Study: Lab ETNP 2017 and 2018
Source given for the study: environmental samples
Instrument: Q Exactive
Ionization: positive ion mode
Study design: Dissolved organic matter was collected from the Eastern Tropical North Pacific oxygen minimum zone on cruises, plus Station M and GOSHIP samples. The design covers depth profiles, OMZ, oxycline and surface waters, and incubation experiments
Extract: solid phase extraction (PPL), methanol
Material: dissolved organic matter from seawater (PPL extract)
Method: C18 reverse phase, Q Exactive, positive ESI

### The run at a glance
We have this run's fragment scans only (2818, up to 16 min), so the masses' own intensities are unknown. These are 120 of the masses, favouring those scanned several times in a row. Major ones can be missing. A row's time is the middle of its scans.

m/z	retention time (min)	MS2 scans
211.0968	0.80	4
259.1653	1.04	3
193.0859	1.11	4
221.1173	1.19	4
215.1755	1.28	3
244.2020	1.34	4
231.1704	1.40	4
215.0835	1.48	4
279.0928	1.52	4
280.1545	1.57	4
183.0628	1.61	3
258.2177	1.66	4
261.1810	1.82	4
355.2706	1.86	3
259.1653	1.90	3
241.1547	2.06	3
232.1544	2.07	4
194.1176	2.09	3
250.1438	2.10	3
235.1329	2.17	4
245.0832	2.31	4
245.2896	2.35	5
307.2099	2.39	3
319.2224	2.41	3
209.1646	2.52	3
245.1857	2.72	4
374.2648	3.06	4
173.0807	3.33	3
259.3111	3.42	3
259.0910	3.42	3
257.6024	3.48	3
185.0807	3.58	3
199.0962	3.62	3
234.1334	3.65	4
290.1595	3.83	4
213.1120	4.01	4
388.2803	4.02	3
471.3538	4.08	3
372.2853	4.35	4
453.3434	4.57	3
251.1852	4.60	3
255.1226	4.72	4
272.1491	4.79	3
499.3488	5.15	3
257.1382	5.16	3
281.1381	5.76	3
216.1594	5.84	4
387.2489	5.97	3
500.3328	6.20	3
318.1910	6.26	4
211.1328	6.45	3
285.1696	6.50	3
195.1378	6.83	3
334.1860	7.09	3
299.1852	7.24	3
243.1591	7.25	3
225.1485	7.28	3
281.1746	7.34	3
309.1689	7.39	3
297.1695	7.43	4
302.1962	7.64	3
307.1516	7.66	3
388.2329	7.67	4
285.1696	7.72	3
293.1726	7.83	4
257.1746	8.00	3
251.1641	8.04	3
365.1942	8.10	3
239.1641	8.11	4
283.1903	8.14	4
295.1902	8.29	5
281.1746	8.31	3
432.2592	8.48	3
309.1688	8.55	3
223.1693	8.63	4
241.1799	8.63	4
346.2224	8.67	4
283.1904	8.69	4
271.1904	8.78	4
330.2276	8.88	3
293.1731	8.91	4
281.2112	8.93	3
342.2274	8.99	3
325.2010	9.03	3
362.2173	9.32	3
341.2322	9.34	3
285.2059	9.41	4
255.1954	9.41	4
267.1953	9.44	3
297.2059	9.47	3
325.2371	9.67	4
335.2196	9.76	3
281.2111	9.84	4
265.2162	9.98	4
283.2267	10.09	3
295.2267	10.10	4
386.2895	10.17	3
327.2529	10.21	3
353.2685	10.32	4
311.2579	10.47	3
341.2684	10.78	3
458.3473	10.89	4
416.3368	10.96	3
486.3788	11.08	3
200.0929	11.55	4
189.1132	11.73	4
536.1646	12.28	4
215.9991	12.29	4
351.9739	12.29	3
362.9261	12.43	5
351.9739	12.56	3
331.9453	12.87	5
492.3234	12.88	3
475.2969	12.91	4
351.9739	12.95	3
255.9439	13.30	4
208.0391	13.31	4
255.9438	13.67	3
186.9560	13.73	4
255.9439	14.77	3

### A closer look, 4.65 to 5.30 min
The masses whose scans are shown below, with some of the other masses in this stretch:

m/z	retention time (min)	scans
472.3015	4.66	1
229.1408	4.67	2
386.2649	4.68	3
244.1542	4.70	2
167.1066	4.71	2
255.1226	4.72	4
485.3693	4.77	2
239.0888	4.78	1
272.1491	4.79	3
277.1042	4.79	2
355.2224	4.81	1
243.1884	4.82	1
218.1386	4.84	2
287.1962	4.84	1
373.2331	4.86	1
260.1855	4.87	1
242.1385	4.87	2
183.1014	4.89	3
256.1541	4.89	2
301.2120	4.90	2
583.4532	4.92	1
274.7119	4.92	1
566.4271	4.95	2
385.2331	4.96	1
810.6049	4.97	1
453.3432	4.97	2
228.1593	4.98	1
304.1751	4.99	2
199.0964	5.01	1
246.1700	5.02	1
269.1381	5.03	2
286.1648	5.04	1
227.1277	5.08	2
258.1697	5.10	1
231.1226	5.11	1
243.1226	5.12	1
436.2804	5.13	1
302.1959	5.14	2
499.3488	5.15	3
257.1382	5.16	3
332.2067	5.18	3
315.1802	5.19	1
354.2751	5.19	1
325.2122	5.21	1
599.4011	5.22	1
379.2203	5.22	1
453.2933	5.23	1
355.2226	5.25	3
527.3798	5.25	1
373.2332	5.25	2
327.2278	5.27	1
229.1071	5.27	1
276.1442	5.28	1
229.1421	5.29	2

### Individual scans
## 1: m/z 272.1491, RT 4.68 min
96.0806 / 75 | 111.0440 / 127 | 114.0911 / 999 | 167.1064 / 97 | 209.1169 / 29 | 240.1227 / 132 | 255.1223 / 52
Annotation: The ion is C13H22NO5+. (p = 0.99).
Peak assignments:
  255.1223 C13H19O5+ loss of NH3
  240.1227 C12H18NO4+ loss of CH4O
  167.1064 C10H15O2+
  114.0911 C6H12NO+
  111.0440 C6H7O2+
  96.0806 C6H10N+

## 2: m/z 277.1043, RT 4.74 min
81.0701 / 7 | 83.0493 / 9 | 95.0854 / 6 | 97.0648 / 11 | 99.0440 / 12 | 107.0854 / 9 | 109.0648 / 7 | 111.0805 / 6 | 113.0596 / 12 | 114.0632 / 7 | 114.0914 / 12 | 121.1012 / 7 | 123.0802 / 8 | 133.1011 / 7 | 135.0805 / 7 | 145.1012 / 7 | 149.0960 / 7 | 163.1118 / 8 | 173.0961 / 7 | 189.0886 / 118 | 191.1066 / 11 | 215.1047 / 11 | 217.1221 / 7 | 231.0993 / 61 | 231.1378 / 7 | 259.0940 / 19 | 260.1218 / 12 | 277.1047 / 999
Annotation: Tentative composition C13H18NaO5+. (p = 0.81).
Peak assignments:
  277.1047 C13H18NaO5+ (precursor)
  259.0940 C13H16NaO4+ loss of H2O
  231.0993 C12H16NaO3+ loss of CH2O2
  215.1047 C12H16NaO2+ loss of CH2O3
  191.1066 C12H15O2+ loss of CH3NaO3
  189.0886 C10H14NaO2+ loss of C3H4O3
  173.0961 C12H13O+
  163.1118 C11H15O+
  149.0960 C10H13O+
  145.1012 C11H13+
  135.0805 C9H11O+
  133.1011 C10H13+
  113.0596 C6H9O2+
  111.0805 C7H11O+
  109.0648 C7H9O+
  107.0854 C8H11+
  99.0440 C5H7O2+
  97.0648 C6H9O+
  95.0854 C7H11+
  83.0493 C5H7O+
  81.0701 C6H9+

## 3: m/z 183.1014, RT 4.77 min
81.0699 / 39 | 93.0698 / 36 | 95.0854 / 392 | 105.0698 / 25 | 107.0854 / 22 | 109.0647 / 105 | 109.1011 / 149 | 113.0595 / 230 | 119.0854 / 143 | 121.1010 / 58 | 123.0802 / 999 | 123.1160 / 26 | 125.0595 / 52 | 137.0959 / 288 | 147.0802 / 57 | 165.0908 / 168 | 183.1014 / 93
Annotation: Level 3: related to the [M+H]+ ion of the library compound, COc1ccc(OC)c(CCN)c1, with +O -HN (+0.9840 Da). That gives C10H14O3 ([M+H]+). The formula is firmer than the structure.
Peak assignments:
  183.1014 C10H15O3+ (precursor)
  165.0908 C10H13O2+ loss of H2O
  147.0802 C10H11O+ loss of 2 H2O
  125.0595 C7H9O2+ loss of C3H6O
  119.0854 C9H11+ loss of CH2O2 + H2O
  113.0595 C6H9O2+ loss of C4H6O
  109.1011 C8H13+ loss of C2H2O3
  109.0647 C7H9O+ loss of C3H6O2
  107.0854 C8H11+ loss of C2H4O3
  105.0698 C8H9+ loss of C2H6O3
  95.0854 C7H11+ loss of C3H4O3
  93.0698 C7H9+ loss of C3H6O3
  81.0699 C6H9+

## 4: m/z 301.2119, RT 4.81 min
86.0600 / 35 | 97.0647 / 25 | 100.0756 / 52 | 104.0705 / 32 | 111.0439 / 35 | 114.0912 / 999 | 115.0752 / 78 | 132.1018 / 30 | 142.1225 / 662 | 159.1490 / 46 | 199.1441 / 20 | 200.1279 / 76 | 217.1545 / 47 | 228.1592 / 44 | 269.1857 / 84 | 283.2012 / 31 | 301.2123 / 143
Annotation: Likely formula C15H28N2O4 ([M+H]+, ion C15H29N2O4+). (p = 0.97).
Peak assignments:
  301.2123 C15H29N2O4+ (precursor)
  269.1857 C14H25N2O3+ loss of CH4O
  228.1592 C12H22NO3+ loss of C3H7NO
  217.1545 C10H21N2O3+ loss of C5H8O
  200.1279 C10H18NO3+
  159.1490 C8H19N2O+
  142.1225 C8H16NO+
  115.0752 C6H11O2+
  114.0912 C6H12NO+
  100.0756 C5H10NO+

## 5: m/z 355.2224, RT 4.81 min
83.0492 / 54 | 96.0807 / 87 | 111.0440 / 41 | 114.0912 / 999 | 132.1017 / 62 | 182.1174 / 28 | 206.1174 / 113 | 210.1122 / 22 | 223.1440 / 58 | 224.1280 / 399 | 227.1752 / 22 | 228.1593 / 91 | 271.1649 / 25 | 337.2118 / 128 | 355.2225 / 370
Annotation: The ion is C18H31N2O5+. (p = 0.99). Class: Fatty Acyls.
Peak assignments:
  355.2225 C18H31N2O5+ (precursor)
  337.2118 C18H29N2O4+ loss of H2O
  228.1593 C12H22NO3+
  224.1280 C12H18NO3+
  223.1440 C12H19N2O2+
  206.1174 C12H16NO2+
  132.1017 C6H14NO2+
  114.0912 C6H12NO+
  111.0440 C6H7O2+
  96.0807 C6H10N+
  83.0492 C5H7O+

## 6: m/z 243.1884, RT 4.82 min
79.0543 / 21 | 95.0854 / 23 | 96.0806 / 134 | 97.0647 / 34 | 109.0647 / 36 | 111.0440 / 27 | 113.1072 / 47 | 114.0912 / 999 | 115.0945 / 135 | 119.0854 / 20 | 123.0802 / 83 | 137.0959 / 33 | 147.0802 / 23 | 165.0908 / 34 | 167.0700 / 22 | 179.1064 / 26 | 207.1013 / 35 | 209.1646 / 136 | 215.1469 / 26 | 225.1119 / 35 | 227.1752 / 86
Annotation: By mass alone: 96.0806 C6H10N+.

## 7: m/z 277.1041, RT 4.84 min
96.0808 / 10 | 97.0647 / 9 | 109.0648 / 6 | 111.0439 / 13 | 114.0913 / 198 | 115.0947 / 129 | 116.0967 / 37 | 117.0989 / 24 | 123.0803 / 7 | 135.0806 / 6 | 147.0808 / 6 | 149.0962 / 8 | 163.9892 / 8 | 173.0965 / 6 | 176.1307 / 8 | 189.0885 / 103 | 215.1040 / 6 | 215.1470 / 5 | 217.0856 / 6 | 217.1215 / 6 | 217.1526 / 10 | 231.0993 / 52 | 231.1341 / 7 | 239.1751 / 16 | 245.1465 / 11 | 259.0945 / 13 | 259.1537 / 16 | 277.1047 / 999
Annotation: Tentative composition C13H18NaO5+. This scan alone may not settle the call.

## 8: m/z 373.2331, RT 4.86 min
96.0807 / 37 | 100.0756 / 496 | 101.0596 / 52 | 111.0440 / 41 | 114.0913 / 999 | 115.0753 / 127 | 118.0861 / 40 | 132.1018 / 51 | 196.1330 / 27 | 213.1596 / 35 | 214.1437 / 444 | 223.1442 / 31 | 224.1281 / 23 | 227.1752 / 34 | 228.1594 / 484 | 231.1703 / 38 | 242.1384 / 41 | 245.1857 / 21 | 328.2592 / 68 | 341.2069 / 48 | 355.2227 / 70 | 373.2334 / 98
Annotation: Tentatively O=C(O)CCCCCNC(=O)CCCCC(=O)NCCCCCC(=O)O or a related isomer (C18H32N2O6, [M+H]+). (p = 0.52). Class: Carboxylic acids and derivatives.
Peak assignments:
  373.2334 C18H33N2O6+ (precursor)
  355.2227 C18H31N2O5+ loss of H2O
  341.2069 C17H29N2O5+ loss of CH4O
  242.1384 C12H20NO4+
  228.1594 C12H22NO3+
  214.1437 C11H20NO3+
  132.1018 C6H14NO2+
  115.0753 C6H11O2+
  114.0913 C6H12NO+
  111.0440 C6H7O2+
  101.0596 C5H9O2+
  100.0756 C5H10NO+
Structure candidates for C18H32N2O6 [M+H]+, most likely first:
  O=C(O)CCCCCNC(=O)CCCCC(=O)NCCCCCC(=O)O: 0.08
  O=C(O)CCCCCNC(=O)CCCCCNC(=O)CCCCC(=O)O (in silico): 0.03
  something else: 0.89

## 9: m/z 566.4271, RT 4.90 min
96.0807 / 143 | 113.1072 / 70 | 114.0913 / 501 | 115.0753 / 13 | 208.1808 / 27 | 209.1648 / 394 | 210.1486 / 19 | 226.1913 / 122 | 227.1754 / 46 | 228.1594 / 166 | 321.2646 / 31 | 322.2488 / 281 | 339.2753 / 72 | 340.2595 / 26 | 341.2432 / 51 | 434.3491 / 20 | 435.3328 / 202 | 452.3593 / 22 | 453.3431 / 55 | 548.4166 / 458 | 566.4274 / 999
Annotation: Tentative composition C30H56N5O5+. (p = 0.87).
Peak assignments:
  566.4274 C30H56N5O5+ (precursor)
  548.4166 C30H54N5O4+ loss of H2O
  453.3431 C24H45N4O4+
  452.3593 C24H46N5O3+
  435.3328 C24H43N4O3+
  434.3491 C24H44N5O2+
  341.2432 C18H33N2O4+
  340.2595 C18H34N3O3+
  339.2753 C18H35N4O2+
  322.2488 C18H32N3O2+
  321.2646 C18H33N4O+
  228.1594 C12H22NO3+
  227.1754 C12H23N2O2+
  226.1913 C12H24N3O+
  209.1648 C12H21N2O+
  208.1808 C12H22N3+
  114.0913 C6H12NO+
  113.1072 C6H13N2+
  96.0807 C6H10N+

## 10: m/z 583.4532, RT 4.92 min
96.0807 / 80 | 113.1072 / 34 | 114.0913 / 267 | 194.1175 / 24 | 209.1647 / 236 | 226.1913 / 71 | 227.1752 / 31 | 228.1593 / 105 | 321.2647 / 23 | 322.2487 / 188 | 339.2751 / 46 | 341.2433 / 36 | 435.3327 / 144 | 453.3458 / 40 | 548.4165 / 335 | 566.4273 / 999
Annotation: Likely formula C30H55N5O5 ([M+NH4]+, ion C30H59N6O5+). (p = 0.73).
Peak assignments:
  566.4273 C30H56N5O5+ loss of NH3
  548.4165 C30H54N5O4+ loss of H2O + NH3
  435.3327 C24H43N4O3+
  339.2751 C18H35N4O2+
  322.2487 C18H32N3O2+
  228.1593 C12H22NO3+
  226.1913 C12H24N3O+
  209.1647 C12H21N2O+
  114.0913 C6H12NO+
  96.0807 C6H10N+
Structure candidates for C30H55N5O5 [M+NH4]+, most likely first:
  O=C1CCCCCNC(=O)CCCCCNC(=O)CCCCCNC(=O)CCCCCNC(=O)CCCCCN1: 0.49
  something else: 0.51

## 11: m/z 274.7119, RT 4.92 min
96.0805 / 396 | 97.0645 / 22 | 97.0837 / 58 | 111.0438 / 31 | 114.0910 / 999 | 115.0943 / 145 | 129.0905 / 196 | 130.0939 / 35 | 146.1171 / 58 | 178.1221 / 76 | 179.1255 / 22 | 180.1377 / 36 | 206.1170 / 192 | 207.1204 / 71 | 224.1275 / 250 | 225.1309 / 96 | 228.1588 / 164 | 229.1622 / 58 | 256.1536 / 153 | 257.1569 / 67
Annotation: Unassigned.

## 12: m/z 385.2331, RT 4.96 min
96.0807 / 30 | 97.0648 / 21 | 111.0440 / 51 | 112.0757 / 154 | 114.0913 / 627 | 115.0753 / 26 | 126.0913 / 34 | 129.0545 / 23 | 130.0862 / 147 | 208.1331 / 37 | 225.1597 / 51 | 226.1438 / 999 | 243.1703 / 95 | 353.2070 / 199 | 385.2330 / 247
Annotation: Tentative composition C19H33N2O6+. (p = 0.67).
Peak assignments:
  385.2330 C19H33N2O6+ (precursor)
  353.2070 C18H29N2O5+ loss of CH4O
  243.1703 C12H23N2O3+
  226.1438 C12H20NO3+
  225.1597 C12H21N2O2+
  130.0862 C6H12NO2+
  114.0913 C6H12NO+
  112.0757 C6H10NO+
  111.0440 C6H7O2+

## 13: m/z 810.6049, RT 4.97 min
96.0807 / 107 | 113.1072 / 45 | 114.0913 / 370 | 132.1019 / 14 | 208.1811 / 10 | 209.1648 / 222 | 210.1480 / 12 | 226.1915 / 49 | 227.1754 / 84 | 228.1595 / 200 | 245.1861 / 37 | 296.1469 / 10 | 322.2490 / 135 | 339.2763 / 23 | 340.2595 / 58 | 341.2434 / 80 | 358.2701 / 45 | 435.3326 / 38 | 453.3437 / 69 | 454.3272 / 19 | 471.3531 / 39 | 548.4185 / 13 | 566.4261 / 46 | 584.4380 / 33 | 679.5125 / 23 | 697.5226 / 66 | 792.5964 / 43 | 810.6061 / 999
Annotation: Likely formula C42H79N7O8 ([M+H]+, ion C42H80N7O8+). (p = 0.76).
Peak assignments:
  810.6061 C42H80N7O8+ (precursor)
  792.5964 C42H78N7O7+ loss of H2O
  697.5226 C36H69N6O7+
  584.4380 C30H58N5O6+
  566.4261 C30H56N5O5+
  471.3531 C24H47N4O5+
  454.3272 C24H44N3O5+
  453.3437 C24H45N4O4+
  358.2701 C18H36N3O4+
  341.2434 C18H33N2O4+
  340.2595 C18H34N3O3+
  322.2490 C18H32N3O2+
  245.1861 C12H25N2O3+
  228.1595 C12H22NO3+
  227.1754 C12H23N2O2+
  226.1915 C12H24N3O+
  209.1648 C12H21N2O+
  114.0913 C6H12NO+
  113.1072 C6H13N2+
  96.0807 C6H10N+
Structure candidates for C42H79N7O8 [M+H]+, most likely first:
  NCCCCCC(=O)NCCCCCC(=O)NCCCCCC(=O)NCCCCCC(=O)NCCCCCC(=O)NCCCCCC(=O)NCCCCCC(=O)O (in silico): 0.17
  something else: 0.83

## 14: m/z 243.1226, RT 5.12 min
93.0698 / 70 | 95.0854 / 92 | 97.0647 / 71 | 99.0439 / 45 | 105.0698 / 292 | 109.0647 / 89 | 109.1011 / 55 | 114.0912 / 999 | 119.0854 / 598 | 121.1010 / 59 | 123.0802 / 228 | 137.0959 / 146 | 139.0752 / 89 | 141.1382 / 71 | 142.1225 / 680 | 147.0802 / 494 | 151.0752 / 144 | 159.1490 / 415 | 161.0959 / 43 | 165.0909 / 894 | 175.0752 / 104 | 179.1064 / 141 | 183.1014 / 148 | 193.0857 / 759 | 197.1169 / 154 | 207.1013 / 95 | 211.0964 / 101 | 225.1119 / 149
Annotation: Likely formula C12H18O5 ([M+H]+, ion C12H19O5+). (p = 0.91).
Peak assignments:
  225.1119 C12H17O4+ loss of H2O
  211.0964 C11H15O4+ loss of CH4O
  207.1013 C12H15O3+ loss of 2 H2O
  197.1169 C11H17O3+ loss of CH2O2
  193.0857 C11H13O3+
  183.1014 C10H15O3+ loss of C2H4O2
  179.1064 C11H15O2+ loss of CH2O2 + H2O
  175.0752 C11H11O2+
  165.0909 C10H13O2+ loss of C2H6O3
  161.0959 C11H13O+
  151.0752 C9H11O2+ loss of C3H8O3
  147.0802 C10H11O+
  139.0752 C8H11O2+
  119.0854 C9H11+
  109.1011 C8H13+
  109.0647 C7H9O+
  105.0698 C8H9+
  99.0439 C5H7O2+
  97.0647 C6H9O+
  95.0854 C7H11+
  93.0698 C7H9+

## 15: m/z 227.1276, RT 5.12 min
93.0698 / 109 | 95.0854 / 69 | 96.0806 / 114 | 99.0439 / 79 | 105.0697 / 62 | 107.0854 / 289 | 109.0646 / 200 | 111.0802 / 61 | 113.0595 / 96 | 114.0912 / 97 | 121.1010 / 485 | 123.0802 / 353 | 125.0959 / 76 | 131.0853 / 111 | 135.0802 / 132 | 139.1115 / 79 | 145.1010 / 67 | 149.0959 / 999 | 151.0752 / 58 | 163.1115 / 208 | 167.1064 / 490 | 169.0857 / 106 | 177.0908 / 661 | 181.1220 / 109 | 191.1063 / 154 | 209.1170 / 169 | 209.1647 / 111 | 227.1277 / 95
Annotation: Likely formula C12H18O4 ([M+H]+, ion C12H19O4+). (p = 0.87).
Peak assignments:
  227.1277 C12H19O4+ (precursor)
  209.1170 C12H17O3+ loss of H2O
  191.1063 C12H15O2+ loss of 2 H2O
  181.1220 C11H17O2+ loss of CH2O2
  177.0908 C11H13O2+
  169.0857 C9H13O3+ loss of C3H6O
  167.1064 C10H15O2+ loss of C2H4O2
  163.1115 C11H15O+ loss of CH2O2 + H2O
  151.0752 C9H11O2+ loss of C3H8O2
  149.0959 C10H13O+ loss of C2H6O3
  145.1010 C11H13+
  139.1115 C9H15O+ loss of C3H4O3
  135.0802 C9H11O+ loss of C3H8O3
  131.0853 C10H11+
  125.0959 C8H13O+
  113.0595 C6H9O2+
  111.0802 C7H11O+
  109.0646 C7H9O+
  107.0854 C8H11+
  105.0697 C8H9+
  99.0439 C5H7O2+
  95.0854 C7H11+
  93.0698 C7H9+

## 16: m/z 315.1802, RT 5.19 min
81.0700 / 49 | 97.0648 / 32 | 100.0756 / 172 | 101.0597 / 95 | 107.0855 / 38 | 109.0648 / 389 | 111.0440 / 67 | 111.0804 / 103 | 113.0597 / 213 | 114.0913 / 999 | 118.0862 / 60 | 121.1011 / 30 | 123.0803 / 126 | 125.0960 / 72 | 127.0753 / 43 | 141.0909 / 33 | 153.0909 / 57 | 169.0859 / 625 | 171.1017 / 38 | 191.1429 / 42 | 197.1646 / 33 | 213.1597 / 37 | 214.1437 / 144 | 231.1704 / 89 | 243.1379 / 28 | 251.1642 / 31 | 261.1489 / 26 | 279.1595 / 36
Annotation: The ion is C16H27O6+. (p = 0.91).
Peak assignments:
  191.1429 C13H19O+
  169.0859 C9H13O3+
  153.0909 C9H13O2+
  127.0753 C7H11O2+
  125.0960 C8H13O+
  113.0597 C6H9O2+
  111.0804 C7H11O+
  111.0440 C6H7O2+
  109.0648 C7H9O+
  101.0597 C5H9O2+
  81.0700 C6H9+

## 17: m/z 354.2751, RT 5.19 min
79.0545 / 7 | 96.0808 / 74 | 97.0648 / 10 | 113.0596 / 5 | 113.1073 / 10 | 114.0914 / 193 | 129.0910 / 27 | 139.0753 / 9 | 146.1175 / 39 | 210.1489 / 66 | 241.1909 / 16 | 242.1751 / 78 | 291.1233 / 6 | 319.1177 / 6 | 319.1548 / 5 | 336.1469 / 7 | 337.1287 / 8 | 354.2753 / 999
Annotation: Tentative composition C19H36N3O3+. (p = 0.62).
Peak assignments:
  354.2753 C19H36N3O3+ (precursor)
  242.1751 C13H24NO3+
  241.1909 C13H25N2O2+
  210.1489 C12H20NO2+
  146.1175 C7H16NO2+
  139.0753 C8H11O2+
  129.0910 C7H13O2+
  114.0914 C6H12NO+
  113.1073 C6H13N2+
  97.0648 C6H9O+
  96.0808 C6H10N+

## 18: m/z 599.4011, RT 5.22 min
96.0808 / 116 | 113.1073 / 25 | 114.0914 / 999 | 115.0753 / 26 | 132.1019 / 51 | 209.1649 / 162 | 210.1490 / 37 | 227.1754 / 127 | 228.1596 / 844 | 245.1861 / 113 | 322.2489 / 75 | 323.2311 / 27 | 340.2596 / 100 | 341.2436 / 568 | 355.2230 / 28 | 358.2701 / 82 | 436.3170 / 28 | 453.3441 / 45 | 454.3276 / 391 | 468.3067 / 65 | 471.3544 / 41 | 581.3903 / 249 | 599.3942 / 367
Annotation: Tentatively O=C(O)CCCCCNC(=O)CCCCCNC(=O)CCCCCNC(=O)CCCCCNC(=O)CCCCC(=O)O (C30H54N4O8, [M+H]+). (p = 0.52). Class: Fatty Acyls.
Peak assignments:
  599.3942 C30H55N4O8+ (precursor)
  581.3903 C30H53N4O7+ loss of H2O
  471.3544 C24H47N4O5+
  468.3067 C24H42N3O6+
  454.3276 C24H44N3O5+
  453.3441 C24H45N4O4+
  358.2701 C18H36N3O4+
  341.2436 C18H33N2O4+
  340.2596 C18H34N3O3+
  322.2489 C18H32N3O2+
  245.1861 C12H25N2O3+
  228.1596 C12H22NO3+
  227.1754 C12H23N2O2+
  209.1649 C12H21N2O+
  132.1019 C6H14NO2+
  114.0914 C6H12NO+
  96.0808 C6H10N+
Structure candidates for C30H54N4O8 [M+H]+, most likely first:
  O=C(O)CCCCCNC(=O)CCCCCNC(=O)CCCCCNC(=O)CCCCCNC(=O)CCCCC(=O)O: 0.52
  something else: 0.48

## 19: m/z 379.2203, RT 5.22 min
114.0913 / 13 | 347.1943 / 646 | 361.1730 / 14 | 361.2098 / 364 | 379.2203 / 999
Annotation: Tentative composition C18H32N2NaO5+. (p = 0.65).
Peak assignments:
  379.2203 C18H32N2NaO5+ (precursor)
  361.2098 C18H30N2NaO4+ loss of H2O
  347.1943 C17H28N2NaO4+ loss of CH4O

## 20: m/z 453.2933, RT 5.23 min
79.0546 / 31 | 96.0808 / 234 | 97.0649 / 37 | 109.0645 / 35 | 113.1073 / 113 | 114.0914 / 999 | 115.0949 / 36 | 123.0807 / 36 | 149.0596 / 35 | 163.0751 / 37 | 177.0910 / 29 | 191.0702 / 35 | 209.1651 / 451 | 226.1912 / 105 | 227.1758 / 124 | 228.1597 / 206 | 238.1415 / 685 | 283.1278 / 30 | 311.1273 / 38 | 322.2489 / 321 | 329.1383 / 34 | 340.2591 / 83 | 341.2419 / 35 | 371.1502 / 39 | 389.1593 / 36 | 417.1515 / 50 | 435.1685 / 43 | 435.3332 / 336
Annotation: By mass alone: 114.0914 C6H12NO+, 113.1073 C6H13N2+, 96.0808 C6H10N+.

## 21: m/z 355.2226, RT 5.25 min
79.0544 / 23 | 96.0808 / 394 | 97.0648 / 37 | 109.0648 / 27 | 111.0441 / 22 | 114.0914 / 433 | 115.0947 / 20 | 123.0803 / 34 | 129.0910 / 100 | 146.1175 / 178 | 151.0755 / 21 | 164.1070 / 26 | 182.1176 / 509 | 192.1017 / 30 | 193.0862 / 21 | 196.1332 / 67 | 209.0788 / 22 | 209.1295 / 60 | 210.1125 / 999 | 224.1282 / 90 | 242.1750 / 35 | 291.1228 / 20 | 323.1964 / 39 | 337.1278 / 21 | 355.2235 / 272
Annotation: Likely formula C18H30N2O5 ([M+H]+, ion C18H31N2O5+). This scan alone may not settle the call. (p = 0.81).
Peak assignments:
  355.2235 C18H31N2O5+ (precursor)
  224.1282 C12H18NO3+
  210.1125 C11H16NO3+
  196.1332 C11H18NO2+
  182.1176 C10H16NO2+
  146.1175 C7H16NO2+
  129.0910 C7H13O2+
  114.0914 C6H12NO+
  96.0808 C6H10N+

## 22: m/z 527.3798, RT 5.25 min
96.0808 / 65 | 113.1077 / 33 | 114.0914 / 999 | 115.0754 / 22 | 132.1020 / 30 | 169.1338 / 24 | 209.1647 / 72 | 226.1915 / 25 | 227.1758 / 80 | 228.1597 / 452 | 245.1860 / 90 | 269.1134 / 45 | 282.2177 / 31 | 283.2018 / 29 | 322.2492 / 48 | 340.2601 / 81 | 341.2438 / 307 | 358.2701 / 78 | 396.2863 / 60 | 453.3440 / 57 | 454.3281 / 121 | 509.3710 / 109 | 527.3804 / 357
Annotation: Likely formula C27H50N4O6 ([M+H]+, ion C27H51N4O6+). (p = 0.97). Class: Fatty Acyls.
Peak assignments:
  527.3804 C27H51N4O6+ (precursor)
  509.3710 C27H49N4O5+ loss of H2O
  454.3281 C24H44N3O5+ loss of C3H7NO
  453.3440 C24H45N4O4+ loss of C3H6O2
  396.2863 C21H38N3O4+
  358.2701 C18H36N3O4+
  341.2438 C18H33N2O4+
  340.2601 C18H34N3O3+
  322.2492 C18H32N3O2+
  269.1134 C12H17N2O5+
  245.1860 C12H25N2O3+
  228.1597 C12H22NO3+
  227.1758 C12H23N2O2+
  209.1647 C12H21N2O+
  114.0914 C6H12NO+
  96.0808 C6H10N+
Structure candidates for C27H50N4O6 [M+H]+, most likely first:
  CCC(=O)NCCCCCC(=O)NCCCCCC(=O)NCCCCCC(=O)NCCCCCC(=O)O (in silico): 0.22
  something else: 0.78

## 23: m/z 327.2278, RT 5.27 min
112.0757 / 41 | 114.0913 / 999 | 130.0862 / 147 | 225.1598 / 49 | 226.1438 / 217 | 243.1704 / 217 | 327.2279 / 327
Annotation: The ion is C17H31N2O4+. (p = 0.99).
Peak assignments:
  327.2279 C17H31N2O4+ (precursor)
  243.1704 C12H23N2O3+ loss of C5H8O
  226.1438 C12H20NO3+
  225.1598 C12H21N2O2+
  130.0862 C6H12NO2+
  114.0913 C6H12NO+
  112.0757 C6H10NO+

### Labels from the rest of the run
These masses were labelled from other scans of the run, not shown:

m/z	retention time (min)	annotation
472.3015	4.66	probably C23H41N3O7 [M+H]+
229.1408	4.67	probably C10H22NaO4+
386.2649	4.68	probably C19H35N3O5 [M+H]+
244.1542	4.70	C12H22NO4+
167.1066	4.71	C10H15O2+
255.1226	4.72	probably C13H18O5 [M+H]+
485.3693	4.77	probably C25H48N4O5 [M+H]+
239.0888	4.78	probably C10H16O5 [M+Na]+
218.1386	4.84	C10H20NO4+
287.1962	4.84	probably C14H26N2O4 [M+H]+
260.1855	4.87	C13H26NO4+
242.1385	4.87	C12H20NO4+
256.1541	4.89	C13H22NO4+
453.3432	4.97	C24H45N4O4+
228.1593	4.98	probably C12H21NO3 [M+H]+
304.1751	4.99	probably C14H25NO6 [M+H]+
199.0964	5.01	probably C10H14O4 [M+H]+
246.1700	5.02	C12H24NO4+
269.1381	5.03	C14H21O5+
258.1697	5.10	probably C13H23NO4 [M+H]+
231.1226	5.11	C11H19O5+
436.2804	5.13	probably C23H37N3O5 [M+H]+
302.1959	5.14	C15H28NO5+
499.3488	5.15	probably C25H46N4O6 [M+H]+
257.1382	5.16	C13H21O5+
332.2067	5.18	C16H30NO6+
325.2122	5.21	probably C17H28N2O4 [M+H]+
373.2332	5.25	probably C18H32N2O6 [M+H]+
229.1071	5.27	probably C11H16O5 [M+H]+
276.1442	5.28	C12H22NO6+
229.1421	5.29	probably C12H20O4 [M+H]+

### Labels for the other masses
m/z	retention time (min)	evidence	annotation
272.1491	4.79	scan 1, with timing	probably [M+NH4]+ of the molecule that gives 255.1226 (C13H18O5)
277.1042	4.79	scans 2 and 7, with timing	probably [M+Na]+ of the molecule that gives 255.1226 (C13H18O5)
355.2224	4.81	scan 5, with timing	probably [M+H-H2O]+ of the molecule that gives 373.2331 (tentatively O=C(O)CCCCCNC(=O)CCCCC(=O)NCCCCCC(=O)O or an isomer), usually a lab contaminant
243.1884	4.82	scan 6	unknown
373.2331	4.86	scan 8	tentatively O=C(O)CCCCCNC(=O)CCCCC(=O)NCCCCCC(=O)O or an isomer, C18H32N2O6 [M+H]+, usually a lab contaminant
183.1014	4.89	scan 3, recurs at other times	probably C10H14O3 [M+H]+ (perhaps background, or a peak's tail)
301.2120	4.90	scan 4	probably C15H28N2O4 [M+H]+
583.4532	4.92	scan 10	probably C30H55N5O5 [M+NH4]+
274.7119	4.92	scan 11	unknown
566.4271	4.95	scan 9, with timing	probably [M+H]+ of the molecule that gives 583.4532 (C30H55N5O5)
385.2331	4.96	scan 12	tentatively C19H33N2O6+
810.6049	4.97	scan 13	probably C42H79N7O8 [M+H]+
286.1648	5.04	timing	probably [M+H-H2O]+ of the molecule that gives 304.1751 (C14H25NO6)
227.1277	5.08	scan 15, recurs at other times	probably C12H18O4 [M+H]+ (perhaps background, or a peak's tail)
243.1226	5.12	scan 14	probably C12H18O5 [M+H]+
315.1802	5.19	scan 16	C16H27O6+
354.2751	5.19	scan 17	tentatively C19H36N3O3+
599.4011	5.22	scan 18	tentatively O=C(O)CCCCCNC(=O)CCCCCNC(=O)CCCCCNC(=O)CCCCCNC(=O)CCCCC(=O)O, C30H54N4O8 [M+H]+, usually a lab contaminant
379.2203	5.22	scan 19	tentatively C18H32N2NaO5+
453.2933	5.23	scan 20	unknown
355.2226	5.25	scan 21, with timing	probably [M+H-H2O]+ of the molecule that gives 373.2332 (C18H32N2O6)
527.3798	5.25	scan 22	probably C27H50N4O6 [M+H]+
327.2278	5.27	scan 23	C17H31N2O4+

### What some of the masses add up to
- At 4.72 min, 3 masses probably come from one molecule, C13H18O5: 255.1226 [M+H]+, 277.1042 [M+Na]+ and 272.1491 [M+NH4]+.
- At 4.86 min, 2 masses probably come from one molecule, tentatively O=C(O)CCCCCNC(=O)CCCCC(=O)NCCCCCC(=O)O or an isomer (C18H32N2O6), usually a lab contaminant: 373.2331 [M+H]+ and 355.2224 [M+H-H2O]+.
- At 4.92 min, 2 masses probably come from one molecule, C30H55N5O5: 583.4532 [M+NH4]+ and 566.4271 [M+H]+.
- At 4.99 min, 2 masses probably come from one molecule, C14H25NO6: 304.1751 [M+H]+ and 286.1648 [M+H-H2O]+.
- At 5.25 min, 2 masses probably come from one molecule, C18H32N2O6: 373.2332 [M+H]+ and 355.2226 [M+H-H2O]+.